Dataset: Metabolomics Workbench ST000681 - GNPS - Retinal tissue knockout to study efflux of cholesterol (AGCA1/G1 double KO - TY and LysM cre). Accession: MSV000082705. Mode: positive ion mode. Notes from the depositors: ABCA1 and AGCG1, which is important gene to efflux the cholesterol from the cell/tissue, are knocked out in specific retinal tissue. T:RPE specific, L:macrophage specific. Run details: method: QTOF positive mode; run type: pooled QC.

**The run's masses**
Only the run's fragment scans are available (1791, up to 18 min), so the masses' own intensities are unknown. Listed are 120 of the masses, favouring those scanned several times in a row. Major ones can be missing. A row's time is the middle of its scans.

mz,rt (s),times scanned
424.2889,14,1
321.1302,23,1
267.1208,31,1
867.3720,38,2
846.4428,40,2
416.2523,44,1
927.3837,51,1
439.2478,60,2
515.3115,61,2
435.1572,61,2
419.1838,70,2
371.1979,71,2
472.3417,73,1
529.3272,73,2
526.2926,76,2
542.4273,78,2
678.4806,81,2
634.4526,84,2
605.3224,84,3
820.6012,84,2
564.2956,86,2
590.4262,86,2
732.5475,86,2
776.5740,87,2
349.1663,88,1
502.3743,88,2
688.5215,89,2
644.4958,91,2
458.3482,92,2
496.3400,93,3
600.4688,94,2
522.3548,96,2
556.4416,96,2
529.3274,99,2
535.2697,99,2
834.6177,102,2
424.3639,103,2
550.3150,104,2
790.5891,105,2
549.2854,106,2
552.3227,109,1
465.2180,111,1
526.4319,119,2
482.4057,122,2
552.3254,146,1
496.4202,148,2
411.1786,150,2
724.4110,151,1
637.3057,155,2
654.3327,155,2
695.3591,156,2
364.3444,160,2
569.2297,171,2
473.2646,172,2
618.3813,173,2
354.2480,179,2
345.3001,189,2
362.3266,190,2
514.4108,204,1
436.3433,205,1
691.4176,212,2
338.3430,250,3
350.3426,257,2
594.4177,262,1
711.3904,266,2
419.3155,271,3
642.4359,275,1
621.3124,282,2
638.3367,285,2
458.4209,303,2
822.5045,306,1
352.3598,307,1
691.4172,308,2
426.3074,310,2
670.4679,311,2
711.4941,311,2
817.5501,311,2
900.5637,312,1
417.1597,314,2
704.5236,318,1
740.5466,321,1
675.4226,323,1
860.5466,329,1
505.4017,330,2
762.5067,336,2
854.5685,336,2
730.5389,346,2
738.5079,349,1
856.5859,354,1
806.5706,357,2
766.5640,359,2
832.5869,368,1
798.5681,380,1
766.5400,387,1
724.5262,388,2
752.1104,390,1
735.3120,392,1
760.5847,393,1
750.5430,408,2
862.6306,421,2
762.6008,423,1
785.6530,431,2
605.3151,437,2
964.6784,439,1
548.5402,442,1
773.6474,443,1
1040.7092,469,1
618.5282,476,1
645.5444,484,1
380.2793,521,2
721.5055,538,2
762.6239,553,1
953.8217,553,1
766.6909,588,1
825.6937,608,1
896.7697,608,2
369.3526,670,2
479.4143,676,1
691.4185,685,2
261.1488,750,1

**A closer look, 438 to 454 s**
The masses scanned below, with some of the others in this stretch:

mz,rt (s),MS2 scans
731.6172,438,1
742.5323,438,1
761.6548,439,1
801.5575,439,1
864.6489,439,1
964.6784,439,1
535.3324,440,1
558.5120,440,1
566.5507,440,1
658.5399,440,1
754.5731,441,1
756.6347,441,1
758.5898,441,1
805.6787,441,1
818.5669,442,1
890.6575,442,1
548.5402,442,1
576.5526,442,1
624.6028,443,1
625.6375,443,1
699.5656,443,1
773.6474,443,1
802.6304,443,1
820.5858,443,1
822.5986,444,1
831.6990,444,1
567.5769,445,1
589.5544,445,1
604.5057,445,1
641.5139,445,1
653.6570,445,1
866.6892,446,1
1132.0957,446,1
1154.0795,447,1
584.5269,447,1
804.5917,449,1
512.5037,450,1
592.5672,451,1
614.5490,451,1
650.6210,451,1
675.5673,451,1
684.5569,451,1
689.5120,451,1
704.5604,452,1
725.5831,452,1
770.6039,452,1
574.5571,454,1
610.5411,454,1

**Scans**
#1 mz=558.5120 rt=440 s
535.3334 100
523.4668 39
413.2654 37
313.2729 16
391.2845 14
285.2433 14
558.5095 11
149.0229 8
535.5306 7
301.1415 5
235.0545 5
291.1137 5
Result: Ion formula C33H68NO5+; adduct and structure open. Some main peaks are unassigned, so the spectrum may be mixed.

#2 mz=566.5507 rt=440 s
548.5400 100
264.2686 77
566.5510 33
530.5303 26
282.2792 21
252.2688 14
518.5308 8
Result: [M+H]+ of Cer 18:1;O2/18:0, C36H71NO3 (rule-based lipid annotation). Double-bond positions are not determined.
Peak assignments:
  252.2688 C17H34N+
  264.2686 C18H34N+
  282.2792 C18H36NO+
  518.5308 C35H68NO+ loss of CH4O2
  530.5303 C36H68NO+ loss of 2 H2O
  548.5400 C36H70NO2+ loss of H2O
  566.5510 C36H72NO3+ precursor

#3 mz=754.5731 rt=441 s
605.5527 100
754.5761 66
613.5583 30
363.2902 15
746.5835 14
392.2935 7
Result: Ion formula probably C43H81NO7P+.
Peak assignments:
  363.2902 C23H39O3+
  613.5583 C41H73O3+
  754.5761 C43H81NO7P+ precursor

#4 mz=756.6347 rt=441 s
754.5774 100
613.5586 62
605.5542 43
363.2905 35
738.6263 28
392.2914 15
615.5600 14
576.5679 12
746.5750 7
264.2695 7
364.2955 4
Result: Ion formula C44H86NO8+; adduct and structure open. Likely class: Sphingolipids.
Peak assignments:
  264.2695 C18H34N+
  363.2905 C23H39O3+
  576.5679 C38H74NO2+
  613.5586 C41H73O3+
  615.5600 C37H75O6+
  738.6263 C44H84NO7+ loss of H2O

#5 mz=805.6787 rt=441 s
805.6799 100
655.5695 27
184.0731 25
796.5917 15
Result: Tentatively the lipid SM 40:0;O3 (C45H93N2O7P, [M+H]+).
Peak assignments:
  184.0731 C5H15NO4P+
  805.6799 C45H94N2O7P+ precursor

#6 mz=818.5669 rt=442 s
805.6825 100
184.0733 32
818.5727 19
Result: Ion formula probably C45H82NNaO8P+. Some main peaks are unassigned, so the spectrum may be mixed.

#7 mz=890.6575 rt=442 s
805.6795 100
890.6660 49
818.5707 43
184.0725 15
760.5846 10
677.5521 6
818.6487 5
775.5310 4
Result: Ion formula probably C52H93NO8P+.

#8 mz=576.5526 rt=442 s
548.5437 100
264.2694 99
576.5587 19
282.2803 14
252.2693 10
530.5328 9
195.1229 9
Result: Ion formula probably C34H74NO5+. A better scan would help confirm this.
Peak assignments:
  195.1229 C8H19O5+
  252.2693 C17H34N+
  264.2694 C18H34N+
  282.2803 C18H36NO+
  576.5587 C34H74NO5+ precursor

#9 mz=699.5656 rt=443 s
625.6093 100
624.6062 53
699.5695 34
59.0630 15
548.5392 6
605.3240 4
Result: Ion formula C43H75N2O5+; adduct and structure open. This ion alone may not settle the call. Some main peaks are unassigned, so the spectrum may be mixed.

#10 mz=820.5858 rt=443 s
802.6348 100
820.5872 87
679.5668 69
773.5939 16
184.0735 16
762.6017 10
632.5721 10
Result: Ion formula C47H83NO8P+; adduct and structure open.

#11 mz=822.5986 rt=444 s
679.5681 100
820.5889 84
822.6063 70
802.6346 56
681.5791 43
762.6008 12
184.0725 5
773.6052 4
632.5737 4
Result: PE 42:5, C47H84NO8P, [M+H]+; phosphatidylethanolamine by its class-specific fragments.

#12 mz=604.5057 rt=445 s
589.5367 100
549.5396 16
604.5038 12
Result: Appears at about the same time as scan 2, and together they fit one molecule, C36H71NO3, as [M+H]+ there and [M+K]+ here. So this ion is probably C36H71KNO3+.

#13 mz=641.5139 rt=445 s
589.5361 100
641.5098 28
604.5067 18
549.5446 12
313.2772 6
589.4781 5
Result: Ion formula probably C41H69O5+. This ion alone may not settle the call. Some main peaks are unassigned, so the spectrum may be mixed.

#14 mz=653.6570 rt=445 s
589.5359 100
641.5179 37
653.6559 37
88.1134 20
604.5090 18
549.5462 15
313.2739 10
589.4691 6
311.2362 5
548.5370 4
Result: Likely inorganic or metal-containing ion.

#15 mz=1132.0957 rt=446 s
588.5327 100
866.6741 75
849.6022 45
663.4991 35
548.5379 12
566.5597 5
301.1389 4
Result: Ion formula C72H143N2O6+; adduct and structure open. This ion alone may not settle the call. Some main peaks are unassigned, so the spectrum may be mixed.

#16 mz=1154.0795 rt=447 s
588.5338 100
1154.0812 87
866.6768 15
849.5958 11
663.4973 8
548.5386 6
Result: Ion formula C72H142N2NaO6+; adduct and structure open. This ion alone may not settle the call. Some main peaks are unassigned, so the spectrum may be mixed.

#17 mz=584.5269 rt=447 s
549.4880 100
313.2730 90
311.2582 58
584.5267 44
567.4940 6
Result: [M+NH4]+ of DG 16:0_16:1, C35H66O5 (rule-based lipid annotation).
Peak assignments:
  311.2582 C19H35O3+
  313.2730 C19H37O3+
  549.4880 C35H65O4+ loss of H2O + NH3
  567.4940 C35H67O5+ loss of NH3
  584.5267 C35H70NO5+ precursor

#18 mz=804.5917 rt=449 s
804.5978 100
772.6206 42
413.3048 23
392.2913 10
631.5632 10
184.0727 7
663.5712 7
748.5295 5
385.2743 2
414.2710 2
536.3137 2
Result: Losses from the precursor: C4H8 to 748.5295, C2H8NO4P to 663.5712.

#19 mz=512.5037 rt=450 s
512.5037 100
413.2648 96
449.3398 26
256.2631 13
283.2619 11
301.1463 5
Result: Ion formula probably C32H66NO3+. May be an in-source fragment.

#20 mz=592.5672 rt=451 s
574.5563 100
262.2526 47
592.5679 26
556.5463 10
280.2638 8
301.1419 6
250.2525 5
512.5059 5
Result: Ion formula C38H74NO3+; adduct and structure open.
Peak assignments:
  250.2525 C17H32N+
  262.2526 C18H32N+
  280.2638 C18H34NO+
  512.5059 C32H66NO3+ loss of C6H8
  556.5463 C38H70NO+ loss of 2 H2O
  574.5563 C38H72NO2+ loss of H2O
  592.5679 C38H74NO3+ precursor

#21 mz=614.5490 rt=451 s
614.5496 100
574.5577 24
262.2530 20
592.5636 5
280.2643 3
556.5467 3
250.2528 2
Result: Ion C38H73NNaO3+, likely [M+Na]+ of C38H73NO3; structure open.
Peak assignments:
  250.2528 C17H32N+
  262.2530 C18H32N+
  280.2643 C18H34NO+
  614.5496 C38H73NNaO3+ precursor

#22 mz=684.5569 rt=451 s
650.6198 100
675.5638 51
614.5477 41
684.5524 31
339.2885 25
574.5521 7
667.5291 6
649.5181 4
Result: Ion formula C43H74NO5+; adduct and structure open. Some main peaks are unassigned, so the spectrum may be mixed.

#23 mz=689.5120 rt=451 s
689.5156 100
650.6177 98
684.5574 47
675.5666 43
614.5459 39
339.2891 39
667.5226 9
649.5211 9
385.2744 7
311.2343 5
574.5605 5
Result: Ion formula C43H70NaO5+; adduct and structure open. This ion alone may not settle the call. Some main peaks are unassigned, so the spectrum may be mixed.

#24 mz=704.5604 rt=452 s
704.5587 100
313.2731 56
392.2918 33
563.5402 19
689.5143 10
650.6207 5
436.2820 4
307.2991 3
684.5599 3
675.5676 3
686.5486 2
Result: Ion formula C39H79NO7P+; adduct and structure open. Likely class: Glycerophospholipids.
Peak assignments:
  307.2991 C21H39O+
  313.2731 C19H37O3+
  392.2918 C20H43NO4P+
  436.2820 C21H43NO6P+
  563.5402 C37H71O3+
  686.5486 C39H77NO6P+ loss of H2O
  704.5587 C39H79NO7P+ precursor

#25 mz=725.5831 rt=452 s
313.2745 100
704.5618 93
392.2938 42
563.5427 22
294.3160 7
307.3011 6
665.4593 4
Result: Ion formula probably C45H77N2O5+. This ion alone may not settle the call.
Peak assignments:
  294.3160 C20H40N+
  307.3011 C21H39O+
  313.2745 C19H37O3+
  392.2938 C27H38NO+

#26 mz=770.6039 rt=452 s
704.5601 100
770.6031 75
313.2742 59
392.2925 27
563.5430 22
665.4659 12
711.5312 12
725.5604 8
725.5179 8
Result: Tentatively the lipid PC O-34:0 (C42H86NO7P, [M+Na]+). This ion alone may not settle the call.
Peak assignments:
  313.2742 C19H37O3+
  711.5312 C39H77NaO7P+ loss of C3H9N
  770.6031 C42H86NNaO7P+ precursor

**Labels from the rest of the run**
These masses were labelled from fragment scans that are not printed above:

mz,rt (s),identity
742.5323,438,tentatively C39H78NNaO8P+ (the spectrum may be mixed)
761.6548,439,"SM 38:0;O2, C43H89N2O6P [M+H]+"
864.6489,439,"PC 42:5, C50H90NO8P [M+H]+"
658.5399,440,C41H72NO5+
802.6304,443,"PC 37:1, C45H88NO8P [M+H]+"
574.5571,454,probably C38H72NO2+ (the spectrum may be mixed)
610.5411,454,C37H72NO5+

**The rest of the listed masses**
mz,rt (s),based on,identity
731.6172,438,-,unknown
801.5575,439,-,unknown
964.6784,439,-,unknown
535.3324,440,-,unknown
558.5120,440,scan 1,probably C33H68NO5+ (the spectrum may be mixed)
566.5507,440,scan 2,"Cer 18:1;O2/18:0, C36H71NO3 [M+H]+"
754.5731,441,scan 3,tentatively C43H81NO7P+
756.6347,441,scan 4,C44H86NO8+
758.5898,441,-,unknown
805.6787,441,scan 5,"tentatively SM 40:0;O3, C45H93N2O7P [M+H]+"
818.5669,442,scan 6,tentatively C45H82NNaO8P+ (the spectrum may be mixed)
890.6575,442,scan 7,tentatively C52H93NO8P+
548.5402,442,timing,probably [M+H-H2O]+ of the molecule that gives 566.5507 (Cer 18:1;O2/18:0)
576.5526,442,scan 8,tentatively C34H74NO5+
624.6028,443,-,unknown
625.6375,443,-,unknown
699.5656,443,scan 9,probably C43H75N2O5+ (the spectrum may be mixed)
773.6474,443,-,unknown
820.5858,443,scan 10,probably C47H83NO8P+
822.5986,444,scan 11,"PE 42:5, C47H84NO8P [M+H]+"
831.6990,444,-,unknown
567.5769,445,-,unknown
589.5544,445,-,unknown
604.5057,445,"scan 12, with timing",probably [M+K]+ of the molecule that gives 566.5507 (Cer 18:1;O2/18:0)
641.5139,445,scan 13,tentatively C41H69O5+ (the spectrum may be mixed)
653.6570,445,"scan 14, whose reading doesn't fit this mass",unknown
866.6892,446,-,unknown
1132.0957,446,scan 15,probably C72H143N2O6+ (the spectrum may be mixed)
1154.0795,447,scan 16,probably C72H142N2NaO6+ (the spectrum may be mixed)
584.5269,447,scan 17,"DG 16:0_16:1, C35H66O5 [M+NH4]+"
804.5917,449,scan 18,unknown
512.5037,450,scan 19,tentatively C32H66NO3+
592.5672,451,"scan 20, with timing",probably [M+H]+ of the molecule that gives 614.5490 (C38H73NO3)
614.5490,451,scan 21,probably C38H73NO3 [M+Na]+
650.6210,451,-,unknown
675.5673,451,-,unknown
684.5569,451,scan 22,probably C43H74NO5+ (the spectrum may be mixed)
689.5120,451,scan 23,probably C43H70NaO5+ (the spectrum may be mixed)
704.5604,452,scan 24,C39H79NO7P+
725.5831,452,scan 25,tentatively C45H77N2O5+
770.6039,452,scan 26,"tentatively PC O-34:0, C42H86NO7P [M+Na]+"

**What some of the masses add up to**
- At 440 s, 3 masses probably come from one molecule, Cer 18:1;O2/18:0 (C36H71NO3): 566.5507 [M+H]+, 604.5057 [M+K]+ and 548.5402 [M+H-H2O]+.
- At 451 s, 2 masses probably come from one molecule, C38H73NO3: 614.5490 [M+Na]+ and 592.5672 [M+H]+.